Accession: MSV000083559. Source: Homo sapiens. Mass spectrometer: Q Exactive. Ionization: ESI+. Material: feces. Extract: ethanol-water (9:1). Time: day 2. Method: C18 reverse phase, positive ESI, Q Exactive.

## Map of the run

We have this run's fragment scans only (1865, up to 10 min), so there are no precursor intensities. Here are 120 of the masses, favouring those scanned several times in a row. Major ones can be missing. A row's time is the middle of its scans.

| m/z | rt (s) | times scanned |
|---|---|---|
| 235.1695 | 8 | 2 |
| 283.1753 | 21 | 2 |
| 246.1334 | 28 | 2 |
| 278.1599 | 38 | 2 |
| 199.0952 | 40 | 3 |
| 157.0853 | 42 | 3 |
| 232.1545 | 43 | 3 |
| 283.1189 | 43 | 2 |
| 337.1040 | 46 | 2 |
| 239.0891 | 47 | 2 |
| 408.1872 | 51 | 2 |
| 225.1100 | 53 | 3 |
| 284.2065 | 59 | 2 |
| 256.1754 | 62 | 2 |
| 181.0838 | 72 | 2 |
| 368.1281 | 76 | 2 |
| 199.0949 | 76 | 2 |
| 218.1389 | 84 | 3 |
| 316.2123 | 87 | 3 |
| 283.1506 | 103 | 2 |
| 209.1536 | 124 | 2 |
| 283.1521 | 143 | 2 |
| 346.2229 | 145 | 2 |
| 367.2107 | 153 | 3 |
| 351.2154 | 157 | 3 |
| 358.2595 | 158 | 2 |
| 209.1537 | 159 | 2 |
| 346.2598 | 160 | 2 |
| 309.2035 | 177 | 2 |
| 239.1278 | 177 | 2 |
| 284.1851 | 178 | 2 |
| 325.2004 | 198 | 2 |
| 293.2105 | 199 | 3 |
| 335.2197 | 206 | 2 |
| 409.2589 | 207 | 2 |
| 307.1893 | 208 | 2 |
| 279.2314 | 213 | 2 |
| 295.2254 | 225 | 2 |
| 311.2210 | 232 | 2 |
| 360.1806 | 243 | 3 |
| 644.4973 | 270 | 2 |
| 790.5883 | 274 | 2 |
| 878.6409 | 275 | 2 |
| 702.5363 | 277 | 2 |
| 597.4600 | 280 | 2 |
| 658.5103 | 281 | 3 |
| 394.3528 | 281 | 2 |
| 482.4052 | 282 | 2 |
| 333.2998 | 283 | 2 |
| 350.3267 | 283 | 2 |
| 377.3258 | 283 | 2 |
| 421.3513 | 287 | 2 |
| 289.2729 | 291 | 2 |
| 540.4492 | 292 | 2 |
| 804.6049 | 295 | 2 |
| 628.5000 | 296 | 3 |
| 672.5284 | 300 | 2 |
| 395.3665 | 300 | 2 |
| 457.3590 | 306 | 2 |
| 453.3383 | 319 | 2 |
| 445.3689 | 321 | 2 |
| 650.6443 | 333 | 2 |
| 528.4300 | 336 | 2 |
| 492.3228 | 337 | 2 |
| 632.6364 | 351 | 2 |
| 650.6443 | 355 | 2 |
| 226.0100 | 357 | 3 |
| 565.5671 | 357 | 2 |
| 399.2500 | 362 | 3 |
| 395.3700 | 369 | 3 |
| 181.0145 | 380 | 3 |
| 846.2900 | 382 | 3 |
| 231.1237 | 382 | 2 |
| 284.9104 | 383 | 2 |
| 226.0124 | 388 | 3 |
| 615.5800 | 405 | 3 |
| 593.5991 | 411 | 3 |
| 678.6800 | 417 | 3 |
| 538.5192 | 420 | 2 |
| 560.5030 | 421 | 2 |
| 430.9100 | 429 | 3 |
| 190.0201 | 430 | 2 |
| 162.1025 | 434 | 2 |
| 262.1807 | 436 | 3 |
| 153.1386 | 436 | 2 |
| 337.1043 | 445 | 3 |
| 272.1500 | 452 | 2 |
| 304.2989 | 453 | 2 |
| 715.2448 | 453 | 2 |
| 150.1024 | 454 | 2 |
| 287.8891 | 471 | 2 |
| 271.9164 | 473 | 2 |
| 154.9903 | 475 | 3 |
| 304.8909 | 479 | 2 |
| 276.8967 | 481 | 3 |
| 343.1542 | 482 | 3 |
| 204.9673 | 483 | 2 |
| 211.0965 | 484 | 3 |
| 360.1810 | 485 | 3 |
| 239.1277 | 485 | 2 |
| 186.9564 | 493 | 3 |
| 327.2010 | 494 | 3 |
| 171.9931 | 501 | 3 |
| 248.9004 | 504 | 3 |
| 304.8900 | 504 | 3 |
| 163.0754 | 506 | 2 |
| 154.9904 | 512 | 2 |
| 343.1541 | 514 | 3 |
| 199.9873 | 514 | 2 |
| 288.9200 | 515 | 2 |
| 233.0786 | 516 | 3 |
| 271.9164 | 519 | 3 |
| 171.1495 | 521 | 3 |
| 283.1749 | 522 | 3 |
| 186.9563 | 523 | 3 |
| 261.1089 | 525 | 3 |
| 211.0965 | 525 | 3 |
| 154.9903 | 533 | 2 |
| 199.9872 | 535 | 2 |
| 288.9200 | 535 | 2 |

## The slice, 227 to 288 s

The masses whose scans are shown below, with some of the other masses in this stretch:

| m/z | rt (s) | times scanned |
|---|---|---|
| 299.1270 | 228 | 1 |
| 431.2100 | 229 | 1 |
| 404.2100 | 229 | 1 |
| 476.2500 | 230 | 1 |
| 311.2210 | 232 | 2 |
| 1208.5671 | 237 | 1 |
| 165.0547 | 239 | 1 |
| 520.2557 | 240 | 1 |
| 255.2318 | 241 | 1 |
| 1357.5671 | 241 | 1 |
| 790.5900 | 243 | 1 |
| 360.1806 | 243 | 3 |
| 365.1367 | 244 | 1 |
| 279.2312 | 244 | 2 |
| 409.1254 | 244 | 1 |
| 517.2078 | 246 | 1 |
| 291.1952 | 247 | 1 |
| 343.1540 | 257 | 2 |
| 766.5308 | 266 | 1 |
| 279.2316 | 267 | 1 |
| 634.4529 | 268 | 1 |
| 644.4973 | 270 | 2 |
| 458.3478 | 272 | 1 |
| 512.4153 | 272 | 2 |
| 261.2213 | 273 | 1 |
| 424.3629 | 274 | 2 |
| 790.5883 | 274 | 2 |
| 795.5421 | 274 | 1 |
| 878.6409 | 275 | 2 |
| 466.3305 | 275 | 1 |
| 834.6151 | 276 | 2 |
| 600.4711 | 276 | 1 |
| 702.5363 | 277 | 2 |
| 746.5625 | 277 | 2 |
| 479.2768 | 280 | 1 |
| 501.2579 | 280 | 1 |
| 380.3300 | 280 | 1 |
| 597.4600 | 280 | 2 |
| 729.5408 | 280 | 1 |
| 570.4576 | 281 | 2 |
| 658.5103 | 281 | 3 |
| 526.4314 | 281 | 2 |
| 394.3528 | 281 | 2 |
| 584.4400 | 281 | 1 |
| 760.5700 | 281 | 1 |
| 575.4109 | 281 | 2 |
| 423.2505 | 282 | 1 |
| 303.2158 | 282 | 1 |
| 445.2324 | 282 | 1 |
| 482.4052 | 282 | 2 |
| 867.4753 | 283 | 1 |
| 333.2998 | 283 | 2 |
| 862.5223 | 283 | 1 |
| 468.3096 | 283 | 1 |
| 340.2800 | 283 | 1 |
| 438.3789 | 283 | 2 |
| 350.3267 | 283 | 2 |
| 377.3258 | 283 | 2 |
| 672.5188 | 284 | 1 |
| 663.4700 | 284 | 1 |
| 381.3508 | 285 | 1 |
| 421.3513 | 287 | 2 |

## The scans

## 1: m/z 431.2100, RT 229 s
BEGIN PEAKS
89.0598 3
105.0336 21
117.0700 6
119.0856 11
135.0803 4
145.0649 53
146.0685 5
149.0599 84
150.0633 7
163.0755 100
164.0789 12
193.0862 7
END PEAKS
Fragments with one fitting formula: 119.0856 C9H11+, 117.0700 C9H9+.

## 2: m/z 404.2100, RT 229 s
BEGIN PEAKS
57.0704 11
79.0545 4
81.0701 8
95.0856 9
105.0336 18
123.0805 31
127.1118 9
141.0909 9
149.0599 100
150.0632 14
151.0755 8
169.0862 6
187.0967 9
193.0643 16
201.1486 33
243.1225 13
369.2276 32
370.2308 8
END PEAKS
Likely formula C22H26O6 ([M+NH4]+, ion C22H30NO6+).
Peaks:
57.0704 = C4H9+
79.0545 = C6H7+
81.0701 = C6H9+
95.0856 = C7H11+
105.0336 = C7H5O+
123.0805 = C8H11O+
127.1118 = C8H15O+
141.0909 = C8H13O2+
149.0599 = C9H9O2+
151.0755 = C9H11O2+
169.0862 = C9H13O3+
187.0967 = C9H15O4+
193.0643 = C14H9O+
201.1486 = C11H21O3+
243.1225 = C12H19O5+

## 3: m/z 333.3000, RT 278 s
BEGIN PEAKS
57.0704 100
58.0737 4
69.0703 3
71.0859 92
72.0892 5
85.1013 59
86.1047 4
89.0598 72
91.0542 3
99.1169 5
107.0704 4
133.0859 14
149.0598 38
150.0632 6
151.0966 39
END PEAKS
Tentatively 2-[2-(2-tridecoxyethoxy)ethoxy]ethanol, CCCCCCCCCCCCCOCCOCCOCCO or a related isomer (C19H40O4, [M+H]+). Likely class: Organooxygen compounds.
Peaks:
57.0704 = C4H9+
71.0859 = C5H11+
85.1013 = C6H13+
99.1169 = C7H15+
151.0966 = C6H15O4+

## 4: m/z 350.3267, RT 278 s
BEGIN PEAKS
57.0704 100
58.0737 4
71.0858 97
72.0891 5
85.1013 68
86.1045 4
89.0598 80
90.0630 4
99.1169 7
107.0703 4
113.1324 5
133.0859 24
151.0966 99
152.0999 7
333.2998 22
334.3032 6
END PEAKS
Elutes with scan 3, and the two masses fit one molecule, C19H40O4, as [M+H]+ there and [M+NH4]+ here. Tentatively 2-[2-(2-tridecoxyethoxy)ethoxy]ethanol, CCCCCCCCCCCCCOCCOCCOCCO or a related isomer (C19H40O4, [M+NH4]+). Likely class: Organooxygen compounds.
Peaks:
57.0704 = C4H9+
71.0858 = C5H11+
85.1013 = C6H13+
99.1169 = C7H15+
107.0703 = C4H11O3+
113.1324 = C8H17+
151.0966 = C6H15O4+
333.2998 = C19H41O4+

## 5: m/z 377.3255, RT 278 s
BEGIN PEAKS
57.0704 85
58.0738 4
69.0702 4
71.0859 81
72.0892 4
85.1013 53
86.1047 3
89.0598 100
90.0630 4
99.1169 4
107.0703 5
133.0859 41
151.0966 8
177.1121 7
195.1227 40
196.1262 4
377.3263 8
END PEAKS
Tentatively 2-[2-[2-(2-tridecoxyethoxy)ethoxy]ethoxy]ethanol, CCCCCCCCCCCCCOCCOCCOCCOCCO or a related isomer (C21H44O5, [M+H]+). Likely class: Organooxygen compounds.
Peaks:
57.0704 = C4H9+
69.0702 = C5H9+
71.0859 = C5H11+
85.1013 = C6H13+
99.1169 = C7H15+
107.0703 = C4H11O3+
151.0966 = C6H15O4+
195.1227 = C8H19O5+
377.3263 = C21H45O5+ (precursor)

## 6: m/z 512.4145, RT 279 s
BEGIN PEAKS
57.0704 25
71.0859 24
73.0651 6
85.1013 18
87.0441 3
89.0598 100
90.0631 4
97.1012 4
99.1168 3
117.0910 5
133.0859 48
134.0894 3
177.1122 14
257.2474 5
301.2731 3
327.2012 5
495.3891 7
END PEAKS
Tentatively Dodecylheptaglycol, CCCCCCCCCCCCOCCOCCOCCOCCOCCOCCOCCO or a related isomer (C26H54O8, [M+NH4]+).
Peaks:
57.0704 = C4H9+
71.0859 = C5H11+
73.0651 = C4H9O+
85.1013 = C6H13+
89.0598 = C4H9O2+
97.1012 = C7H13+
117.0910 = C6H13O2+
133.0859 = C6H13O3+
177.1122 = C8H17O4+
257.2474 = C16H33O2+
327.2012 = C14H31O8+
495.3891 = C26H55O8+

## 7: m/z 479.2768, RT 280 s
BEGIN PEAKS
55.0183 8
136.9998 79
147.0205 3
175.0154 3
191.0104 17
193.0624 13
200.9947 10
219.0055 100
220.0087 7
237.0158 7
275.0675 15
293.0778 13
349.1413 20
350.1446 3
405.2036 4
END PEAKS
Candidate ion formulas, none certain: C23H44O8P+ 0.59. The first would be C23H43O8P as [M+H]+. Under C23H44O8P+: fragment formulas: 349.1413 C15H26O7P+, 293.0778 C11H18O7P+, 237.0158 C7H10O7P+, 219.0055 C7H8O6P+, 200.9947 C7H6O5P+, 193.0624 C7H14O4P+, 191.0104 C6H8O5P+, 136.9998 C3H6O4P+, 55.0183 C3H3O+.

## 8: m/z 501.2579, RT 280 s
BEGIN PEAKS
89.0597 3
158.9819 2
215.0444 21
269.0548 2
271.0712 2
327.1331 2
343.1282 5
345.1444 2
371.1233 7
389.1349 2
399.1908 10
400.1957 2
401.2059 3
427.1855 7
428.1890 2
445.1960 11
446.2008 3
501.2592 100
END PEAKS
Neutral losses: C4H8 to 445.1960. Fragments with one fitting formula: 89.0597 C4H9O2+.

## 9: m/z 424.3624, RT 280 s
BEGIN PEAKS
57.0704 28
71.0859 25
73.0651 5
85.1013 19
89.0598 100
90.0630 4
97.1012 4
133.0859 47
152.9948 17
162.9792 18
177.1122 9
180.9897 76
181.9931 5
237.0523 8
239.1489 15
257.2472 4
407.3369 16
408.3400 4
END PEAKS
Tentatively Laureth-5, CCCCCCCCCCCCOCCOCCOCCOCCOCCO or a related isomer (C22H46O6, [M+NH4]+). Likely class: Organooxygen compounds.
Peaks:
57.0704 = C4H9+
71.0859 = C5H11+
73.0651 = C4H9O+
85.1013 = C6H13+
239.1489 = C10H23O6+
407.3369 = C22H47O6+

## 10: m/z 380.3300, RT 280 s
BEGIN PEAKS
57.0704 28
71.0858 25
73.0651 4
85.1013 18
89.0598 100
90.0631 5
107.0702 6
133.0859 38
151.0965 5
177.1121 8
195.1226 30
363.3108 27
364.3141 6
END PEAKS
Fragments with one fitting formula: 107.0702 C4H11O3+, 89.0598 C4H9O2+, 85.1013 C6H13+, 71.0858 C5H11+, 57.0704 C4H9+. Often a marker: 89.0598 (polyethylene glycol unit); isomers are possible.

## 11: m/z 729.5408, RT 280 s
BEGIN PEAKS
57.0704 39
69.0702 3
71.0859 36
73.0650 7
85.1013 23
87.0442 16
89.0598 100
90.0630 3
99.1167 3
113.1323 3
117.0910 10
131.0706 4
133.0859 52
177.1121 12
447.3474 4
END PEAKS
Tentative composition C37H77O13+.
Structure candidates for C37H76O13 [M+H]+, most likely first:
26% CCCCCCCCCCCCCOCCOCCOCCOCCOCCOCCOCCOCCOCCOCCOCCOCCO
3% CCCCCCC(CCCCC)COCCOCCOCCOCCOCCOCCOCCOCCOCCOCCOCCOCCO
71% not listed
Peaks:
57.0704 = C4H9+
71.0859 = C5H11+
73.0650 = C4H9O+
85.1013 = C6H13+
87.0442 = C4H7O2+
89.0598 = C4H9O2+
117.0910 = C6H13O2+
133.0859 = C6H13O3+
177.1121 = C8H17O4+

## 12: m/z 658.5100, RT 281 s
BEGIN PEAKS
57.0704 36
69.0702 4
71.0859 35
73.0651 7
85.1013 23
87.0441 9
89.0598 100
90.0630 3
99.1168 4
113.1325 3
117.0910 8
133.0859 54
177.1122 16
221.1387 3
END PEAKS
Tentatively C13-Alcohol-10-ethoxylate, CCCCCCCCCCCCCOCCOCCOCCOCCOCCOCCOCCOCCOCCOCCO or a related isomer (C33H68O11, [M+NH4]+). Likely class: Organooxygen compounds.
Structure candidates for C33H68O11 [M+NH4]+, most likely first:
38% C13-Alcohol-10-ethoxylate, CCCCCCCCCCCCCOCCOCCOCCOCCOCCOCCOCCOCCOCCOCCO
4% CC(C)CCCCCCCCCCOCCOCCOCCOCCOCCOCCOCCOCCOCCOCCO
58% not listed
Peaks:
57.0704 = C4H9+
71.0859 = C5H11+
73.0651 = C4H9O+
85.1013 = C6H13+
87.0441 = C4H7O2+
89.0598 = C4H9O2+
99.1168 = C7H15+
117.0910 = C6H13O2+
133.0859 = C6H13O3+
177.1122 = C8H17O4+

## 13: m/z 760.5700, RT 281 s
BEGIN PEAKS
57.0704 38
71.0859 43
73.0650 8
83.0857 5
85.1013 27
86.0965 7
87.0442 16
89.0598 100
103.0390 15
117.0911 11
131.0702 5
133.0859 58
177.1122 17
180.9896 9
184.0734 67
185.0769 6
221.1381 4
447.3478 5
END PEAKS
Fragments with one fitting formula: 103.0390 C4H7O3+, 89.0598 C4H9O2+, 87.0442 C4H7O2+, 86.0965 C5H12N+, 85.1013 C6H13+, 83.0857 C6H11+, 73.0650 C4H9O+, 71.0859 C5H11+, 57.0704 C4H9+. Often a marker: 89.0598 (polyethylene glycol unit); isomers are possible.

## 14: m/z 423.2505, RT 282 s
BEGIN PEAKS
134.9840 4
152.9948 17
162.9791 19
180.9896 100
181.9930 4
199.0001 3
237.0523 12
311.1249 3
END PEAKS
[M+H]+ of C20H39O7P; best candidate, uncertain: dibutyl 2-dibutoxyphosphorylbutanedioate, CCCCOC(=O)CC(C(=O)OCCCC)P(=O)(OCCCC)OCCCC. Likely class: Organic phosphonic acids and derivatives.
Structure candidates for C20H39O7P [M+H]+, most likely first:
63% dibutyl 2-dibutoxyphosphorylbutanedioate, CCCCOC(=O)CC(C(=O)OCCCC)P(=O)(OCCCC)OCCCC
37% not listed
Peaks:
152.9948 = C3H6O5P+
162.9791 = C4H4O5P+
180.9896 = C4H6O6P+
237.0523 = C8H14O6P+

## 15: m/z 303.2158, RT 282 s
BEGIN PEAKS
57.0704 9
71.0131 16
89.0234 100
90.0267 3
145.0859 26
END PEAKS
[M+H]+ of C16H30O5; best candidate, uncertain: dibutyl 2-butoxybutanedioate, CCCCOC(=O)CC(OCCCC)C(=O)OCCCC.
Structure candidates for C16H30O5 [M+H]+, most likely first:
60% dibutyl 2-butoxybutanedioate, CCCCOC(=O)CC(OCCCC)C(=O)OCCCC
9% bis(2-methylpropyl) 2-(2-methylpropoxy)butanedioate, CC(C)COC(=O)CC(OCC(C)C)C(=O)OCC(C)C
31% not listed
Peaks:
57.0704 = C4H9+
71.0131 = C3H3O2+
89.0234 = C3H5O3+
145.0859 = C7H13O3+

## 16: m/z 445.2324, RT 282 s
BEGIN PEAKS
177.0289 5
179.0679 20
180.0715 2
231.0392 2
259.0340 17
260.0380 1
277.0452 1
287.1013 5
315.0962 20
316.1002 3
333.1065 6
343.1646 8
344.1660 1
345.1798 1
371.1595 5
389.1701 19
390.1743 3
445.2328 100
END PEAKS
Appears at about the same time as scan 14, and together they fit one molecule, C20H39O7P, as [M+H]+ there and [M+Na]+ here. [M+Na]+ of C20H39O7P; best candidate, uncertain: dibutyl 2-dibutoxyphosphorylbutanedioate, CCCCOC(=O)CC(C(=O)OCCCC)P(=O)(OCCCC)OCCCC.
Structure candidates for C20H39O7P [M+Na]+, most likely first:
54% dibutyl 2-dibutoxyphosphorylbutanedioate, CCCCOC(=O)CC(C(=O)OCCCC)P(=O)(OCCCC)OCCCC
6% CC(C)COC(=O)CC(C(=O)OCC(C)C)P(=O)(OCC(C)C)OCC(C)C (in silico)
40% not listed
Peaks:
177.0289 = C4H11NaO4P+
179.0679 = C8H12NaO3+
231.0392 = C7H13NaO5P+
259.0340 = C8H13NaO6P+
277.0452 = C8H15NaO7P+
287.1013 = C11H21NaO5P+
315.0962 = C12H21NaO6P+
333.1065 = C12H23NaO7P+
343.1646 = C15H29NaO5P+
345.1798 = C15H31NaO5P+
371.1595 = C16H29NaO6P+
389.1701 = C16H31NaO7P+
445.2328 = C20H39NaO7P+ (precursor)

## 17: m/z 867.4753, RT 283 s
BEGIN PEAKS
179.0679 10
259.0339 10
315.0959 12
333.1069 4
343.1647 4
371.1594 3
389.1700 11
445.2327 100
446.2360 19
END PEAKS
Appears at about the same time as scan 14, and together they fit one molecule, C20H39O7P, as [M+H]+ there and [2M+Na]+ here. The ion is then C40H78NaO14P2+.
Peaks:
179.0679 = C8H12NaO3+
259.0339 = C8H13NaO6P+
315.0959 = C12H21NaO6P+
343.1647 = C15H29NaO5P+
389.1700 = C16H31NaO7P+

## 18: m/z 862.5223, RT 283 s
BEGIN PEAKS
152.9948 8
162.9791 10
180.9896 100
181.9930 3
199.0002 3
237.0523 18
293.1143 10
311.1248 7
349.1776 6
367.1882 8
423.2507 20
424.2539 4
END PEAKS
Comes out with scan 14, and together they fit one molecule, C20H39O7P, as [M+H]+ there and [2M+NH4]+ here. That would make the ion C40H82NO14P2+.
Peaks:
152.9948 = C3H6O5P+
162.9791 = C4H4O5P+
180.9896 = C4H6O6P+
237.0523 = C8H14O6P+
293.1143 = C12H22O6P+
311.1248 = C12H24O7P+
349.1776 = C16H30O6P+
367.1882 = C16H32O7P+
423.2507 = C20H40O7P+

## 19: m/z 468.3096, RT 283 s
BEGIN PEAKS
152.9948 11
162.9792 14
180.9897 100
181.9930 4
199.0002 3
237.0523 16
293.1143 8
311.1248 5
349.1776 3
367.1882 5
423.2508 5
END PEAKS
Likely formula C22H43O7P ([M+NH4]+, ion C22H47NO7P+).
Peaks:
152.9948 = C3H6O5P+
162.9792 = C4H4O5P+
180.9897 = C4H6O6P+
237.0523 = C8H14O6P+
311.1248 = C12H24O7P+
367.1882 = C16H32O7P+
423.2508 = C20H40O7P+

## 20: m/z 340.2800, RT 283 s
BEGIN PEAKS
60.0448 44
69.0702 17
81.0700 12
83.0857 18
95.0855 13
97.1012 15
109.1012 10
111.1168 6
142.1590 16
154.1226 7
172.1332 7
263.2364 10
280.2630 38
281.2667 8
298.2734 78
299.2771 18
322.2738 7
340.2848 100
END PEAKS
Fragments with one fitting formula: 142.1590 C9H20N+, 111.1168 C8H15+, 109.1012 C8H13+, 97.1012 C7H13+, 95.0855 C7H11+, 83.0857 C6H11+, 81.0700 C6H9+, 69.0702 C5H9+, 60.0448 C2H6NO+.

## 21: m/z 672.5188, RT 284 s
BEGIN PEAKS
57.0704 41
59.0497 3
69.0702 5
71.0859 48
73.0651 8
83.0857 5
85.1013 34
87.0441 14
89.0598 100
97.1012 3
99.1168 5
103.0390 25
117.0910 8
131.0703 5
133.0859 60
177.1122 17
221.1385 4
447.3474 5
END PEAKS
Fragments with one fitting formula: 103.0390 C4H7O3+, 89.0598 C4H9O2+, 87.0441 C4H7O2+, 85.1013 C6H13+, 83.0857 C6H11+, 73.0651 C4H9O+, 71.0859 C5H11+, 57.0704 C4H9+. Often a marker: 89.0598 (polyethylene glycol unit); isomers are possible.

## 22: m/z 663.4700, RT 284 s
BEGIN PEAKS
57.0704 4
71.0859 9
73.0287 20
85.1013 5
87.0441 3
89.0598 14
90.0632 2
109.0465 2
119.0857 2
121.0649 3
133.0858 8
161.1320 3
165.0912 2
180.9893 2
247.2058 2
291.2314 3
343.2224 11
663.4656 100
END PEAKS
Fragments with one fitting formula: 161.1320 C12H17+, 119.0857 C9H11+, 89.0598 C4H9O2+, 87.0441 C4H7O2+, 85.1013 C6H13+, 73.0287 C3H5O2+, 71.0859 C5H11+, 57.0704 C4H9+. Often a marker: 89.0598 (polyethylene glycol unit); isomers are possible.

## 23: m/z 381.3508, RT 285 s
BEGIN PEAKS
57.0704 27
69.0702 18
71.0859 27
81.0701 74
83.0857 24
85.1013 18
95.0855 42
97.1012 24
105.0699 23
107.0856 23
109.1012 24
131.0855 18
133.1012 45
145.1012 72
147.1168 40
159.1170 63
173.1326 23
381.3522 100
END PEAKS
Likely formula C28H48O2 ([M+H-2H2O]+, ion C28H45+). Likely class: Steroids and steroid derivatives.
Structure candidates for C28H48O2 [M+H-2H2O]+, most likely first:
10% CC(C)C(C)CCC(C)C1CCC2C3C(O)C=C4CC(O)CCC4(C)C3CCC12C
90% not listed
Peaks:
57.0704 = C4H9+
69.0702 = C5H9+
71.0859 = C5H11+
81.0701 = C6H9+
83.0857 = C6H11+
85.1013 = C6H13+
95.0855 = C7H11+
97.1012 = C7H13+
105.0699 = C8H9+
107.0856 = C8H11+
109.1012 = C8H13+
131.0855 = C10H11+
133.1012 = C10H13+
145.1012 = C11H13+
147.1168 = C11H15+
159.1170 = C12H15+
173.1326 = C13H17+
381.3522 = C28H45+ (precursor)

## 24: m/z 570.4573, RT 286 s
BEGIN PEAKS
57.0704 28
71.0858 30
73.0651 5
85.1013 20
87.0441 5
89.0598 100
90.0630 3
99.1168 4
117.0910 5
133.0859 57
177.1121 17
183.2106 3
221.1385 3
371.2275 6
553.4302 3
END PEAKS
Tentatively CCCCCCCCCCCCCOCCOCCOCCOCCOCCOCCOCCOCCO or a related isomer (C29H60O9, [M+NH4]+). Likely class: Organooxygen compounds.
Structure candidates for C29H60O9 [M+NH4]+, most likely first:
41% CCCCCCCCCCCCCOCCOCCOCCOCCOCCOCCOCCOCCO
10% CC(C)CCCCCCCCCCOCCOCCOCCOCCOCCOCCOCCOCCO
49% not listed
Peaks:
57.0704 = C4H9+
71.0858 = C5H11+
73.0651 = C4H9O+
85.1013 = C6H13+
87.0441 = C4H7O2+
89.0598 = C4H9O2+
99.1168 = C7H15+
117.0910 = C6H13O2+
133.0859 = C6H13O3+
177.1121 = C8H17O4+
371.2275 = C16H35O9+

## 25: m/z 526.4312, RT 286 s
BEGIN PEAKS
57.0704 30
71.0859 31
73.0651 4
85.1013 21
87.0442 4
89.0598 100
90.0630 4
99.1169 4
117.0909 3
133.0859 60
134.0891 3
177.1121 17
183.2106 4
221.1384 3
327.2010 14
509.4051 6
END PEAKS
Tentatively CCCCCCCCCCCCCOCCOCCOCCOCCOCCOCCOCCO or a related isomer (C27H56O8, [M+NH4]+).
Peaks:
57.0704 = C4H9+
71.0859 = C5H11+
85.1013 = C6H13+
327.2010 = C14H31O8+
509.4051 = C27H57O8+

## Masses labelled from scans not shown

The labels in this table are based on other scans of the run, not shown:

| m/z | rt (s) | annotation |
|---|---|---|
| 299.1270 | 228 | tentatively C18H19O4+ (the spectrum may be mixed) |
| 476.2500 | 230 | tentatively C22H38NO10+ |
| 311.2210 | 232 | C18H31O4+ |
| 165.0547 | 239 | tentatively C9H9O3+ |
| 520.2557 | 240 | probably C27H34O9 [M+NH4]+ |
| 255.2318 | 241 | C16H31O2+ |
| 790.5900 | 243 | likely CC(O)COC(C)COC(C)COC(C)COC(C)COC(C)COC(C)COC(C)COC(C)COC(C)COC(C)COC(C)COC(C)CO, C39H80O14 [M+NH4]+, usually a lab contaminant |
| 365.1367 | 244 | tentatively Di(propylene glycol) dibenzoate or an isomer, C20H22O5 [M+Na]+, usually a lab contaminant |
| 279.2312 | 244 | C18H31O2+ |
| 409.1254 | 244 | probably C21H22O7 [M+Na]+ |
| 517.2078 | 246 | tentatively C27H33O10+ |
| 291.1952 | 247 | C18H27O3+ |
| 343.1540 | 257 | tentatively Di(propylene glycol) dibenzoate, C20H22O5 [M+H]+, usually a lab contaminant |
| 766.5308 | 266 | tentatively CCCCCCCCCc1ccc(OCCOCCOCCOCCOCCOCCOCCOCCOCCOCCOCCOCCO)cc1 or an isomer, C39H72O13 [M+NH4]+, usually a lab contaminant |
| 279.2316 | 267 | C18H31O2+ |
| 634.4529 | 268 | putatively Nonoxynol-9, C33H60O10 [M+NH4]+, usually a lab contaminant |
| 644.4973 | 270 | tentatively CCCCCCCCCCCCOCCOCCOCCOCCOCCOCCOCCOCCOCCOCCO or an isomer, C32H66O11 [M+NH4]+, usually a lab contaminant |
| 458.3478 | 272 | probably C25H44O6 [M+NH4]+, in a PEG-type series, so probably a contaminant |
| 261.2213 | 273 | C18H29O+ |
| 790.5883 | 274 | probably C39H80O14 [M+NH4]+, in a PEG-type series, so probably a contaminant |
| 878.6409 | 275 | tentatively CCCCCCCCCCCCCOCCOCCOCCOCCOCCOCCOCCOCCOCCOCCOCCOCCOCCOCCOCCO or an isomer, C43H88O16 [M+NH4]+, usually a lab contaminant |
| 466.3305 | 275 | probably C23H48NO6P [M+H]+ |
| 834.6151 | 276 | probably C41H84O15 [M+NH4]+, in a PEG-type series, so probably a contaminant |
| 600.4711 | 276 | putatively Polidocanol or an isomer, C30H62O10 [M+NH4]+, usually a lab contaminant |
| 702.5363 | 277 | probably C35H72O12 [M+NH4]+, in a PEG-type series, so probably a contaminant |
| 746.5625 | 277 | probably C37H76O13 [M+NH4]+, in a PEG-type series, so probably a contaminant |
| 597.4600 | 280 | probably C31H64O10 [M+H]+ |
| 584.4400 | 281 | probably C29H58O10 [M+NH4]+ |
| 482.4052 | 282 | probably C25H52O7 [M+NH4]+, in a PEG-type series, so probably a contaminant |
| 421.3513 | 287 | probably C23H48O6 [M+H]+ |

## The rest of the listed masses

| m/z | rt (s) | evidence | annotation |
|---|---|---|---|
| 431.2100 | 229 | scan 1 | unknown |
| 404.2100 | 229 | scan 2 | probably C22H26O6 [M+NH4]+ |
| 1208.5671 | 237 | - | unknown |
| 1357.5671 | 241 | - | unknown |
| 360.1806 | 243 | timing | probably [M+NH4]+ of the molecule that gives 365.1367 (tentatively Di(propylene glycol) dibenzoate or an isomer), usually a lab contaminant |
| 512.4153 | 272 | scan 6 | tentatively Dodecylheptaglycol or an isomer, C26H54O8 [M+NH4]+, usually a lab contaminant |
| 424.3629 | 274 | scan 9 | tentatively Laureth-5 or an isomer, C22H46O6 [M+NH4]+, usually a lab contaminant |
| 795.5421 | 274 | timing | probably [M+Na]+ of the molecule that gives 790.5883 (C39H80O14), in a PEG-type series, so probably a contaminant |
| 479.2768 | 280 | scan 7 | unknown |
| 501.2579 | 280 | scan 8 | unknown |
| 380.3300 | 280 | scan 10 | unknown |
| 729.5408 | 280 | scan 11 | tentatively C37H77O13+ |
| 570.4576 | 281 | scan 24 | tentatively CCCCCCCCCCCCCOCCOCCOCCOCCOCCOCCOCCOCCO or an isomer, C29H60O9 [M+NH4]+, usually a lab contaminant |
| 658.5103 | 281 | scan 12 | tentatively C13-Alcohol-10-ethoxylate or an isomer, C33H68O11 [M+NH4]+, usually a lab contaminant |
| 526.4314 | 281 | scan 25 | tentatively CCCCCCCCCCCCCOCCOCCOCCOCCOCCOCCOCCO or an isomer, C27H56O8 [M+NH4]+, usually a lab contaminant |
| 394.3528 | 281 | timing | probably [M+NH4]+ of the molecule that gives 377.3258 (C21H44O5), usually a lab contaminant |
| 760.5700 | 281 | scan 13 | unknown |
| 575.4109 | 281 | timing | probably [M+Na]+ of the molecule that gives 570.4576 (tentatively CCCCCCCCCCCCCOCCOCCOCCOCCOCCOCCOCCOCCO or an isomer), usually a lab contaminant |
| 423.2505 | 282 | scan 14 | tentatively dibutyl 2-dibutoxyphosphorylbutanedioate, C20H39O7P [M+H]+, usually a lab contaminant |
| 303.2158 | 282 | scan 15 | tentatively dibutyl 2-butoxybutanedioate, C16H30O5 [M+H]+, usually a lab contaminant |
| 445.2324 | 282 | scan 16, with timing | probably [M+Na]+ of the molecule that gives 423.2505 (tentatively dibutyl 2-dibutoxyphosphorylbutanedioate), usually a lab contaminant |
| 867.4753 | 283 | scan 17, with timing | probably [2M+Na]+ of the molecule that gives 423.2505 (tentatively dibutyl 2-dibutoxyphosphorylbutanedioate), usually a lab contaminant |
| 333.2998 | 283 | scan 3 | tentatively 2-[2-(2-tridecoxyethoxy)ethoxy]ethanol or an isomer, C19H40O4 [M+H]+, usually a lab contaminant |
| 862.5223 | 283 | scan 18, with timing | probably [2M+NH4]+ of the molecule that gives 423.2505 (tentatively dibutyl 2-dibutoxyphosphorylbutanedioate), usually a lab contaminant |
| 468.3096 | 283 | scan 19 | probably C22H43O7P [M+NH4]+ |
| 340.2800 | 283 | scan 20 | unknown |
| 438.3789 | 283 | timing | probably [M+NH4]+ of the molecule that gives 421.3513 (C23H48O6) |
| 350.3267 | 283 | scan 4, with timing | probably [M+NH4]+ of the molecule that gives 333.2998 (tentatively 2-[2-(2-tridecoxyethoxy)ethoxy]ethanol or an isomer), usually a lab contaminant |
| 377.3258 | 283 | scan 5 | tentatively 2-[2-[2-(2-tridecoxyethoxy)ethoxy]ethoxy]ethanol or an isomer, C21H44O5 [M+H]+, usually a lab contaminant |
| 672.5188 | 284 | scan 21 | unknown |
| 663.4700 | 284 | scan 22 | unknown |
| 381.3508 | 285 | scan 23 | probably C28H48O2 [M+H-2H2O]+ |

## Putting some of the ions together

- At 244 s, 2 masses probably come from one molecule, tentatively Di(propylene glycol) dibenzoate or an isomer (C20H22O5), usually a lab contaminant: 365.1367 [M+Na]+ and 360.1806 [M+NH4]+.
- At 274 s, 2 masses probably come from one molecule, C39H80O14, in a PEG-type series, so probably a contaminant: 790.5883 [M+NH4]+ and 795.5421 [M+Na]+.
- At 281 s, 2 masses probably come from one molecule, tentatively CCCCCCCCCCCCCOCCOCCOCCOCCOCCOCCOCCOCCO or an isomer (C29H60O9), usually a lab contaminant: 570.4576 [M+NH4]+ and 575.4109 [M+Na]+.
- At 282 s, 4 masses probably come from one molecule, tentatively dibutyl 2-dibutoxyphosphorylbutanedioate (C20H39O7P), usually a lab contaminant: 423.2505 [M+H]+, 445.2324 [M+Na]+, 867.4753 [2M+Na]+ and 862.5223 [2M+NH4]+.
- At 283 s, 2 masses probably come from one molecule, tentatively 2-[2-(2-tridecoxyethoxy)ethoxy]ethanol or an isomer (C19H40O4), usually a lab contaminant: 333.2998 [M+H]+ and 350.3267 [M+NH4]+.
- At 283 s, 2 masses probably come from one molecule, tentatively 2-[2-[2-(2-tridecoxyethoxy)ethoxy]ethoxy]ethanol or an isomer (C21H44O5), usually a lab contaminant: 377.3258 [M+H]+ and 394.3528 [M+NH4]+.
- At 287 s, 2 masses probably come from one molecule, C23H48O6: 421.3513 [M+H]+ and 438.3789 [M+NH4]+.